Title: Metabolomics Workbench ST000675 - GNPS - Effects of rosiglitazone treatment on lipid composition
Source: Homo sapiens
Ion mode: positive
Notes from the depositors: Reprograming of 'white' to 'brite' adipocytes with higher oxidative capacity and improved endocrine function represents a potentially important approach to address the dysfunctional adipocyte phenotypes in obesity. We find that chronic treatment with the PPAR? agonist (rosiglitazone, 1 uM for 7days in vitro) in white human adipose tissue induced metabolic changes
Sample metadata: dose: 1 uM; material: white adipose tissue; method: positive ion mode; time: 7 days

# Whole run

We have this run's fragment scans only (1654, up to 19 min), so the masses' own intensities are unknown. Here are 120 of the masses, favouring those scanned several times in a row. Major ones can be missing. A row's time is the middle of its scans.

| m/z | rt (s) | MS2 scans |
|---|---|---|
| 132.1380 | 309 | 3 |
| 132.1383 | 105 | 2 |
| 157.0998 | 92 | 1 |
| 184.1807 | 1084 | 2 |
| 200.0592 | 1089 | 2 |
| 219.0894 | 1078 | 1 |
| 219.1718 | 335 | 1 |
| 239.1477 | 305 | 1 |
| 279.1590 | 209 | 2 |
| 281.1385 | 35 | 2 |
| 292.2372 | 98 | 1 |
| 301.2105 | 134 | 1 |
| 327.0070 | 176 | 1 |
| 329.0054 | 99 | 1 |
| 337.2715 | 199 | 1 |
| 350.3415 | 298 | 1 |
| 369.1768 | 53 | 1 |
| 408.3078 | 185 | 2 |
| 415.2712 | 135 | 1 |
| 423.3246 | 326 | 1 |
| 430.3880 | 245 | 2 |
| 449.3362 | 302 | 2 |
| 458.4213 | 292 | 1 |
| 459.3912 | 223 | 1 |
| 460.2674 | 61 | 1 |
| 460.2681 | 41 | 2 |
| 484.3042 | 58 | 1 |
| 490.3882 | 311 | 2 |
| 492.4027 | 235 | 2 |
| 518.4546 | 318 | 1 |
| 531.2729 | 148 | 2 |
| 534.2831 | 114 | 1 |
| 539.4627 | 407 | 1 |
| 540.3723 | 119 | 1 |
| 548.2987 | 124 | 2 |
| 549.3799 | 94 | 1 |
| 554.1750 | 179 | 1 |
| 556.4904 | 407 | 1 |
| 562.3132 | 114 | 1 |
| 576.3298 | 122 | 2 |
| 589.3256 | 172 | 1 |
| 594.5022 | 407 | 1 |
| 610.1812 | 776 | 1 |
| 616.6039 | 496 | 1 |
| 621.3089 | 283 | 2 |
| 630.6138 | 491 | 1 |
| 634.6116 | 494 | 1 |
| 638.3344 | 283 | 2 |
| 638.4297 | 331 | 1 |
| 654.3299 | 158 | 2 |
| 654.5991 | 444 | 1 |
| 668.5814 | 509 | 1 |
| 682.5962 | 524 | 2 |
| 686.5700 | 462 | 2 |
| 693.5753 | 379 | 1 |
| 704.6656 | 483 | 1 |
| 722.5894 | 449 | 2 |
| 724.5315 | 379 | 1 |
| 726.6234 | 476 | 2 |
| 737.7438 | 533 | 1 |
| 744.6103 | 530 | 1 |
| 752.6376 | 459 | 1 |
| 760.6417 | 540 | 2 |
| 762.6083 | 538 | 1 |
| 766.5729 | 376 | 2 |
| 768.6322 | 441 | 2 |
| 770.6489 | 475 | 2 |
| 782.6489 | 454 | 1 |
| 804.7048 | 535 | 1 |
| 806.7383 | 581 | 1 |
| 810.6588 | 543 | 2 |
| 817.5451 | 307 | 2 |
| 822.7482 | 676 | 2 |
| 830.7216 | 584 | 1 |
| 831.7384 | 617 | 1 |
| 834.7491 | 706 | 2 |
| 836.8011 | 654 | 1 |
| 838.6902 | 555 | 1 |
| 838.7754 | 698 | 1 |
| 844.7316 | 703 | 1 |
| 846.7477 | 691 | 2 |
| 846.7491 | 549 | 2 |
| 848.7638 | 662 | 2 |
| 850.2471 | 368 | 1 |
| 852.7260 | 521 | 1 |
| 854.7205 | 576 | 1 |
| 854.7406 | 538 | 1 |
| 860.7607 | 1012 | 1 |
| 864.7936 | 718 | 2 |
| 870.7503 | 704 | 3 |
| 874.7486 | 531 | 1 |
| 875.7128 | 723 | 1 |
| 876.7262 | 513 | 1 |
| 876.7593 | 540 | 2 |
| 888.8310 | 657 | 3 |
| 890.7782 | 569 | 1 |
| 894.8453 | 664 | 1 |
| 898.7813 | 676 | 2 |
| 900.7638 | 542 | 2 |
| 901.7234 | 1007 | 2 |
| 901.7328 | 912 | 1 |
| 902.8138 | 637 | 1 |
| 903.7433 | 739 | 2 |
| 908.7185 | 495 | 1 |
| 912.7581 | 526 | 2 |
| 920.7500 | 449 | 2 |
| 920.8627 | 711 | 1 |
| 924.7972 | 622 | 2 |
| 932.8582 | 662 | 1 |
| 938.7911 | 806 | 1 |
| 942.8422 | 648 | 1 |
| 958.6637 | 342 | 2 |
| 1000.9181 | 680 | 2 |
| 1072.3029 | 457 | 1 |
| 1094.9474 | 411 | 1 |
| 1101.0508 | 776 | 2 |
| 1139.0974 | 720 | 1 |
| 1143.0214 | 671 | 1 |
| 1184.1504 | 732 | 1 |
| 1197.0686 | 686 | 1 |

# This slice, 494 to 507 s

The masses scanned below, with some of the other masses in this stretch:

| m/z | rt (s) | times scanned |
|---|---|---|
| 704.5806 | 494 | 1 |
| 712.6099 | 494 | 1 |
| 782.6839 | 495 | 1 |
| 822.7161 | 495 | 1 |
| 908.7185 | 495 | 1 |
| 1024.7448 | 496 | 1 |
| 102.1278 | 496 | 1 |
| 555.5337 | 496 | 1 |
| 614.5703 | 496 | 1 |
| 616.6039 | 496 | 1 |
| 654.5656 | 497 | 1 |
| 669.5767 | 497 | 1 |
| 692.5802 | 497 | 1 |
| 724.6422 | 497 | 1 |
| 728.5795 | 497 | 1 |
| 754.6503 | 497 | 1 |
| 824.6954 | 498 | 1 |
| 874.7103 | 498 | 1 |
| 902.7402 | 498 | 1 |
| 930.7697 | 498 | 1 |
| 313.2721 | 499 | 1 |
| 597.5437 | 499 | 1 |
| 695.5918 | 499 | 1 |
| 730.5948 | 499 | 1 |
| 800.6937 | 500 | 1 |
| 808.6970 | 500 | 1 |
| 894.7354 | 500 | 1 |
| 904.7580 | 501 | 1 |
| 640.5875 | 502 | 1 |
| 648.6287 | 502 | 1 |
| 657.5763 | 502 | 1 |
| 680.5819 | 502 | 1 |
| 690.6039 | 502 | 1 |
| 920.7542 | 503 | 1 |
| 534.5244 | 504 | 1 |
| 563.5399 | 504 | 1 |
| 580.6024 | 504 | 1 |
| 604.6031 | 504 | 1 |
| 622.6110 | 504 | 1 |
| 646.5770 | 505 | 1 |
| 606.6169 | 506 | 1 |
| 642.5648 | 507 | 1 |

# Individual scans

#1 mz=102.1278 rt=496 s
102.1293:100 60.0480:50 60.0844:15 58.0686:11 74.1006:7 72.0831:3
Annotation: Tentative composition C6H16N+. May be an in-source fragment.

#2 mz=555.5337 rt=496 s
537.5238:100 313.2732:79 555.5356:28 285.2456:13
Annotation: Ion formula C35H71O4+; adduct and structure open. Class: Glycerolipids.
Annotated peaks: 285.2456: C17H33O3+; 313.2732: C19H37O3+; 537.5238: C35H69O3+; 555.5356: C35H71O4+ (precursor)

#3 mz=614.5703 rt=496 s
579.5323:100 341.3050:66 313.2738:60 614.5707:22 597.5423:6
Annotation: Level 3: DG 16:0_18:0 | C37H72O5 | [M+NH4]+.
Annotated peaks: 313.2738: C19H37O3+; 341.3050: C21H41O3+; 579.5323: C37H71O4+; 597.5423: C37H73O5+; 614.5707: C37H76NO5+ (precursor)

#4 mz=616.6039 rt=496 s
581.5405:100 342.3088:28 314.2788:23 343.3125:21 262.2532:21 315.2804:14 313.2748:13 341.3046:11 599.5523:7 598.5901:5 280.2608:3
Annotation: Tentative composition C41H78NO2+. This ion alone may not settle the call. Much of the strong signal is not assigned to this ion.

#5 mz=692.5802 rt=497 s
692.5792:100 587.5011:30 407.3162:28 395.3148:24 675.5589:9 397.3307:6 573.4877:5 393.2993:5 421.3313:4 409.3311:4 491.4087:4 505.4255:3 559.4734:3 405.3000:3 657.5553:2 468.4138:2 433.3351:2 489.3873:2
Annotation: [M+NH4]+ of TG 39:3, C42H74O6 (rule-based lipid annotation). Sum composition; the individual chains are not resolved.
Annotated peaks: 393.2993: C24H41O4+; 395.3148: C24H43O4+; 397.3307: C24H45O4+; 405.3000: C25H41O4+; 407.3162: C25H43O4+; 409.3311: C25H45O4+; 421.3313: C26H45O4+; 433.3351: C27H45O4+; 491.4087: C31H55O4+; 505.4255: C32H57O4+; 559.4734: C36H63O4+; 573.4877: C37H65O4+; 587.5011: C38H67O4+; 675.5589: C42H75O6+; 692.5792: C42H78NO6+ (precursor)

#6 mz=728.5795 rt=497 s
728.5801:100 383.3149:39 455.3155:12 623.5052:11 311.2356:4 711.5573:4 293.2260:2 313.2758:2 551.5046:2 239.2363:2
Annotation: C45H78NO6+; most likely C45H74O6 as [M+NH4]+. No structure assigned.
Annotated peaks: 239.2363: C16H31O+; 293.2260: C22H29+; 311.2356: C22H31O+; 313.2758: C19H37O3+; 383.3149: C23H43O4+; 455.3155: C29H43O4+; 551.5046: C35H67O4+; 623.5052: C41H67O4+; 711.5573: C45H75O6+; 728.5801: C45H78NO6+ (precursor)

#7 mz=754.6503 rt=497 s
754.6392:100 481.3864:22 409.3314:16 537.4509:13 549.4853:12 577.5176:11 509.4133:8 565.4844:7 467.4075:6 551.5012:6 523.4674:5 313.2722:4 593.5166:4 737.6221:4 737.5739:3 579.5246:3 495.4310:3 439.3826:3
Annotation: Tentative composition C45H88NO7+.
Annotated peaks: 313.2722: C19H37O3+; 409.3314: C25H45O4+; 439.3826: C27H51O4+; 467.4075: C29H55O4+; 481.3864: C29H53O5+; 537.4509: C33H61O5+; 549.4853: C35H65O4+; 551.5012: C35H67O4+; 565.4844: C35H65O5+; 577.5176: C37H69O4+; 593.5166: C37H69O5+

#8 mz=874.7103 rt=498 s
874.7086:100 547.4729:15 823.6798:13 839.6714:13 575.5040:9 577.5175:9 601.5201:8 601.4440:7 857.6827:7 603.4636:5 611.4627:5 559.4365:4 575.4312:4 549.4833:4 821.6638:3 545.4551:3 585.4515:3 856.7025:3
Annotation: Tentative composition C53H96NO8+.
Annotated peaks: 545.4551: C35H61O4+; 547.4729: C35H63O4+; 559.4365: C35H59O5+; 575.4312: C35H59O6+; 575.5040: C37H67O4+; 577.5175: C37H69O4+; 585.4515: C37H61O5+; 601.4440: C37H61O6+; 601.5201: C39H69O4+; 603.4636: C37H63O6+; 821.6638: C53H89O6+; 839.6714: C53H91O7+; 856.7025: C53H94NO7+; 857.6827: C53H93O8+; 874.7086: C53H96NO8+ (precursor)

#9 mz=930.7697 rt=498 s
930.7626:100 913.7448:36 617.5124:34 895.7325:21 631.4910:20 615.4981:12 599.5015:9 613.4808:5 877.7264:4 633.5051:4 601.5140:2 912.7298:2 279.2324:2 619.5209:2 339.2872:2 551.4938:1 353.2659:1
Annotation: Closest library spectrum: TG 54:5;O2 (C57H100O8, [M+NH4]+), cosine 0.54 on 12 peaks; too weak to name it. Mass differences fit NH3 to 913.7448.

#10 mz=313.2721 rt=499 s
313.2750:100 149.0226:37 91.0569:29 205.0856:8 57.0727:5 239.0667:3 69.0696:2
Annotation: Ion formula C19H37O3+; adduct and structure open. A better scan would help confirm this.

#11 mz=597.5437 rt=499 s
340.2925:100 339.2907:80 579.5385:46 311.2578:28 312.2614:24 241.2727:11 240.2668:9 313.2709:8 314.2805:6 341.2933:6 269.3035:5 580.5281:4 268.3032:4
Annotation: Appears at about the same time as scan 3, and together they fit one molecule, C37H72O5, as [M+NH4]+ there and [M+H]+ here. So this ion is probably C37H73O5+.
Annotated peaks: 311.2578: C19H35O3+; 339.2907: C21H39O3+; 579.5385: C37H71O4+

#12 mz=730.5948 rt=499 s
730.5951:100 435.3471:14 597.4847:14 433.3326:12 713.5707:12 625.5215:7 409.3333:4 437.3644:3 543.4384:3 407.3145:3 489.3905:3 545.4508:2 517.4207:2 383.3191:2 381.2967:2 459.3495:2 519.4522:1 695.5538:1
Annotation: triacylglycerol; TG 42:5; C45H76O6; [M+NH4]+.
Annotated peaks: 407.3145: C25H43O4+; 409.3333: C25H45O4+; 433.3326: C27H45O4+; 435.3471: C27H47O4+; 437.3644: C27H49O4+; 459.3495: C29H47O4+; 543.4384: C35H59O4+; 597.4847: C39H65O4+; 625.5215: C41H69O4+; 713.5707: C45H77O6+; 730.5951: C45H80NO6+ (precursor)

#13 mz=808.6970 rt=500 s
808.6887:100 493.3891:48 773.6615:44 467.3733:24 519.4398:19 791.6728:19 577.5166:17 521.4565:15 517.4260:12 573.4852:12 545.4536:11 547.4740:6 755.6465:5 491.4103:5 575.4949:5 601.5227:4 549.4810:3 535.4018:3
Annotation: Mass differences fit NH3 to 791.6728, H2O + NH3 to 773.6615.

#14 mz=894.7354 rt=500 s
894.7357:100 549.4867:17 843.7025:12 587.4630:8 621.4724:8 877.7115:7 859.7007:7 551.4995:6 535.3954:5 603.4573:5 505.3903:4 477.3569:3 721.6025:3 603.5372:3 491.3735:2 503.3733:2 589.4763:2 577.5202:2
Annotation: Mass differences fit NH3 to 877.7115, H2O + NH3 to 859.7007.

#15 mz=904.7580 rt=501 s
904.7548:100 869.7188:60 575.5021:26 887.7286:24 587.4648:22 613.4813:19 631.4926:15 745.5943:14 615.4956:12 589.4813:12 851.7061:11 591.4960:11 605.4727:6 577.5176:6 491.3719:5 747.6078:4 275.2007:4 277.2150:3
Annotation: Tentative composition C55H102NO8+.
Annotated peaks: 275.2007: C18H27O2+; 277.2150: C18H29O2+; 575.5021: C37H67O4+; 577.5176: C37H69O4+; 587.4648: C37H63O5+; 589.4813: C37H65O5+; 591.4960: C37H67O5+; 615.4956: C39H67O5+; 631.4926: C39H67O6+; 745.5943: C46H81O7+; 869.7188: C55H97O7+; 887.7286: C55H99O8+; 904.7548: C55H102NO8+ (precursor)

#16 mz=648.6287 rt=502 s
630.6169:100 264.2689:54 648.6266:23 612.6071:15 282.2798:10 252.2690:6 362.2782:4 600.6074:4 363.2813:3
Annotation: Level 3: Cer 18:1;O2/24:1 | C42H81NO3 | [M+H]+.
Annotated peaks: 252.2690: C17H34N+; 264.2689: C18H34N+; 282.2798: C18H36NO+; 600.6074: C41H78NO+; 612.6071: C42H78NO+; 630.6169: C42H80NO2+; 648.6266: C42H82NO3+ (precursor)

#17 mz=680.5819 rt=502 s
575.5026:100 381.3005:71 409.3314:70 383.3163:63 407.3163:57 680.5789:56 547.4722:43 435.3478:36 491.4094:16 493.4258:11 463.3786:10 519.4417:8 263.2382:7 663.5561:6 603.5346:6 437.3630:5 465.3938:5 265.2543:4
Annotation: Level 3: TG 38:2 | C41H74O6 | [M+NH4]+. Sum composition; the individual chains are not resolved.
Annotated peaks: 263.2382: C18H31O+; 381.3005: C23H41O4+; 383.3163: C23H43O4+; 407.3163: C25H43O4+; 409.3314: C25H45O4+; 435.3478: C27H47O4+; 437.3630: C27H49O4+; 463.3786: C29H51O4+; 465.3938: C29H53O4+; 491.4094: C31H55O4+; 493.4258: C31H57O4+; 519.4417: C33H59O4+; 547.4722: C35H63O4+; 575.5026: C37H67O4+; 603.5346: C39H71O4+; 663.5561: C41H75O6+; 680.5789: C41H78NO6+ (precursor)

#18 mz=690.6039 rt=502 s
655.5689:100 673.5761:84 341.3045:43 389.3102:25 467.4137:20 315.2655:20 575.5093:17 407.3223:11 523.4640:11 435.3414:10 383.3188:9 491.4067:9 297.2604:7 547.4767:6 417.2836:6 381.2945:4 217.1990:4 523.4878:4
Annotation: diacylglycerol; DG 18:0_22:4; C43H76O5; [M+NH4]+.
Annotated peaks: 297.2604: C22H33+; 341.3045: C21H41O3+; 383.3188: C23H43O4+; 467.4137: C29H55O4+; 547.4767: C35H63O4+; 655.5689: C43H75O4+; 673.5761: C43H77O5+

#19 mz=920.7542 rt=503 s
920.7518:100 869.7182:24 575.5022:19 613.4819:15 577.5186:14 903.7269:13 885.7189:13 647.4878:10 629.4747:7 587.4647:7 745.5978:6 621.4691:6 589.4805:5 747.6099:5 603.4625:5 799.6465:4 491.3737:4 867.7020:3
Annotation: Tentative composition C55H102NO9+.
Annotated peaks: 491.3737: C30H51O5+; 575.5022: C37H67O4+; 577.5186: C37H69O4+; 587.4647: C37H63O5+; 589.4805: C37H65O5+; 603.4625: C37H63O6+; 621.4691: C37H65O7+; 647.4878: C39H67O7+; 745.5978: C46H81O7+; 747.6099: C46H83O7+; 885.7189: C55H97O8+; 903.7269: C55H99O9+; 920.7518: C55H102NO9+ (precursor)

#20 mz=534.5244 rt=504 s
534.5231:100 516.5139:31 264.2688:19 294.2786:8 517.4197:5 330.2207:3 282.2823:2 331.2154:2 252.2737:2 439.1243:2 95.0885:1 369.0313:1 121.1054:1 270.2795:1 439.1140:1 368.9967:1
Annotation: Level 3: Cer 18:1;O2/17:0 | C35H69NO3 | [M+H-H2O]+.
Annotated peaks: 264.2688: C18H34N+; 282.2823: C18H36NO+; 294.2786: C19H36NO+; 516.5139: C35H66NO+; 534.5231: C35H68NO2+ (precursor)

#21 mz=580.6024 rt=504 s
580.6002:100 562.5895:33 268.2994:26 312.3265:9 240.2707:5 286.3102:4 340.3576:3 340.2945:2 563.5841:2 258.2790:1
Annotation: C38H78NO2+; most likely C38H77NO2 as [M+H]+. No structure assigned.
Candidates for C38H77NO2 [M+H]+, with the chance of each: N-[(2S,3R)-3-hydroxyoctadecan-2-yl]icosanamide, CCCCCCCCCCCCCCCCCCCC(=O)NC(C)C(O)CCCCCCCCCCCCCCC, p=0.29; N-(1-hydroxyoctadecan-2-yl)icosanamide, CCCCCCCCCCCCCCCCCCCC(=O)NC(CO)CCCCCCCCCCCCCCCC, p=0.10; something else, p=0.61
Annotated peaks: 240.2707: C16H34N+; 268.2994: C18H38N+; 286.3102: C18H40NO+; 312.3265: C20H42NO+; 340.3576: C22H46NO+; 562.5895: C38H76NO+; 580.6002: C38H78NO2+ (precursor)

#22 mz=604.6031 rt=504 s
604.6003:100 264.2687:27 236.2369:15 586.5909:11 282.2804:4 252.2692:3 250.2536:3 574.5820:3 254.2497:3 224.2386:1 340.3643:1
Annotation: Ion formula C40H78NO2+; adduct and structure open. Class: Sphingolipids.
Annotated peaks: 236.2369: C16H30N+; 250.2536: C17H32N+; 252.2692: C17H34N+; 254.2497: C16H32NO+; 264.2687: C18H34N+; 282.2804: C18H36NO+; 586.5909: C40H76NO+; 604.6003: C40H78NO2+ (precursor)

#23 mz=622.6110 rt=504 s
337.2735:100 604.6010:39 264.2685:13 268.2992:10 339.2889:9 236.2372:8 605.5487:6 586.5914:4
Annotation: C40H80NO3+; most likely C40H79NO3 as [M+H]+. No structure assigned. A better scan would help confirm this.
Annotated peaks: 236.2372: C16H30N+; 264.2685: C18H34N+; 268.2992: C18H38N+; 337.2735: C21H37O3+; 339.2889: C21H39O3+; 604.6010: C40H78NO2+

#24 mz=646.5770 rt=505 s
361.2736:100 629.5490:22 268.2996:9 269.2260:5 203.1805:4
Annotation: Tentative composition C41H76NO4+.
Annotated peaks: 268.2996: C18H38N+; 269.2260: C20H29+; 361.2736: C23H37O3+; 629.5490: C41H73O4+

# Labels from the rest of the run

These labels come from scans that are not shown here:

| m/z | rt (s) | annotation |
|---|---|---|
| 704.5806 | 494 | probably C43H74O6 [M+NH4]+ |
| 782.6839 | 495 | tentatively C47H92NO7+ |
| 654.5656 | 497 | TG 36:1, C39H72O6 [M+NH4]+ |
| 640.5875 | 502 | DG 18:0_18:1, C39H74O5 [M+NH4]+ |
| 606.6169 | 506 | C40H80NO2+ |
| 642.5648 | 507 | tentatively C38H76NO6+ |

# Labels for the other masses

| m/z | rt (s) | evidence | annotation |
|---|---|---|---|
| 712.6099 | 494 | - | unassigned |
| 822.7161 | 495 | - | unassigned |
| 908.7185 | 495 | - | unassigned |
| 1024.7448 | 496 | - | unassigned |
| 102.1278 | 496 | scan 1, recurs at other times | tentatively C6H16N+ (perhaps background, or a peak's tail) |
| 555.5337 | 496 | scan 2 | C35H71O4+ |
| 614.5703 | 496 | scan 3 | DG 16:0_18:0, C37H72O5 [M+NH4]+ |
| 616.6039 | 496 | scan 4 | tentatively C41H78NO2+ (the spectrum may be mixed) |
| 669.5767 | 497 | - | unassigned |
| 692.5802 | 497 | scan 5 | TG 39:3, C42H74O6 [M+NH4]+ |
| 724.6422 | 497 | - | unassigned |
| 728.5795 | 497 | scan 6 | probably C45H74O6 [M+NH4]+ |
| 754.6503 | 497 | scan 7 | tentatively C45H88NO7+ |
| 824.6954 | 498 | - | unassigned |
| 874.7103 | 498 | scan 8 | tentatively C53H96NO8+ |
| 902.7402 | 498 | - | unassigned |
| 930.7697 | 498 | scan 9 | unassigned |
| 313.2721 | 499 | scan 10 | probably C19H37O3+ |
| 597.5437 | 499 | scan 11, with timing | probably [M+H]+ of the molecule that gives 614.5703 (DG 16:0_18:0) |
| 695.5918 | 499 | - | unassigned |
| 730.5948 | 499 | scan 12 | TG 42:5, C45H76O6 [M+NH4]+ |
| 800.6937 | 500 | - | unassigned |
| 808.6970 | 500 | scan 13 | unassigned |
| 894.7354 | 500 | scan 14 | unassigned |
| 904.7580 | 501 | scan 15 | tentatively C55H102NO8+ |
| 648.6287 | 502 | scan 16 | Cer 18:1;O2/24:1, C42H81NO3 [M+H]+ |
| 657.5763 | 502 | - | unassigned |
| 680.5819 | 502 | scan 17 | TG 38:2, C41H74O6 [M+NH4]+ |
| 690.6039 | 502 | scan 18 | DG 18:0_22:4, C43H76O5 [M+NH4]+ |
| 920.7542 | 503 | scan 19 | tentatively C55H102NO9+ |
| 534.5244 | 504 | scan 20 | Cer 18:1;O2/17:0, C35H69NO3 [M+H-H2O]+ |
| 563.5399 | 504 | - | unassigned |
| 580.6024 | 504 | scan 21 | probably C38H77NO2 [M+H]+ |
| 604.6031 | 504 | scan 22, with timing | probably [M+H-H2O]+ of the molecule that gives 622.6110 (C40H79NO3) |
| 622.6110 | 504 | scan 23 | probably C40H79NO3 [M+H]+ |
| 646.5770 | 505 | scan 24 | tentatively C41H76NO4+ |

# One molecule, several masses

- At 496 s, 2 masses probably come from one molecule, DG 16:0_18:0 (C37H72O5): 614.5703 [M+NH4]+ and 597.5437 [M+H]+.
- At 504 s, 2 masses probably come from one molecule, C40H79NO3: 622.6110 [M+H]+ and 604.6031 [M+H-H2O]+.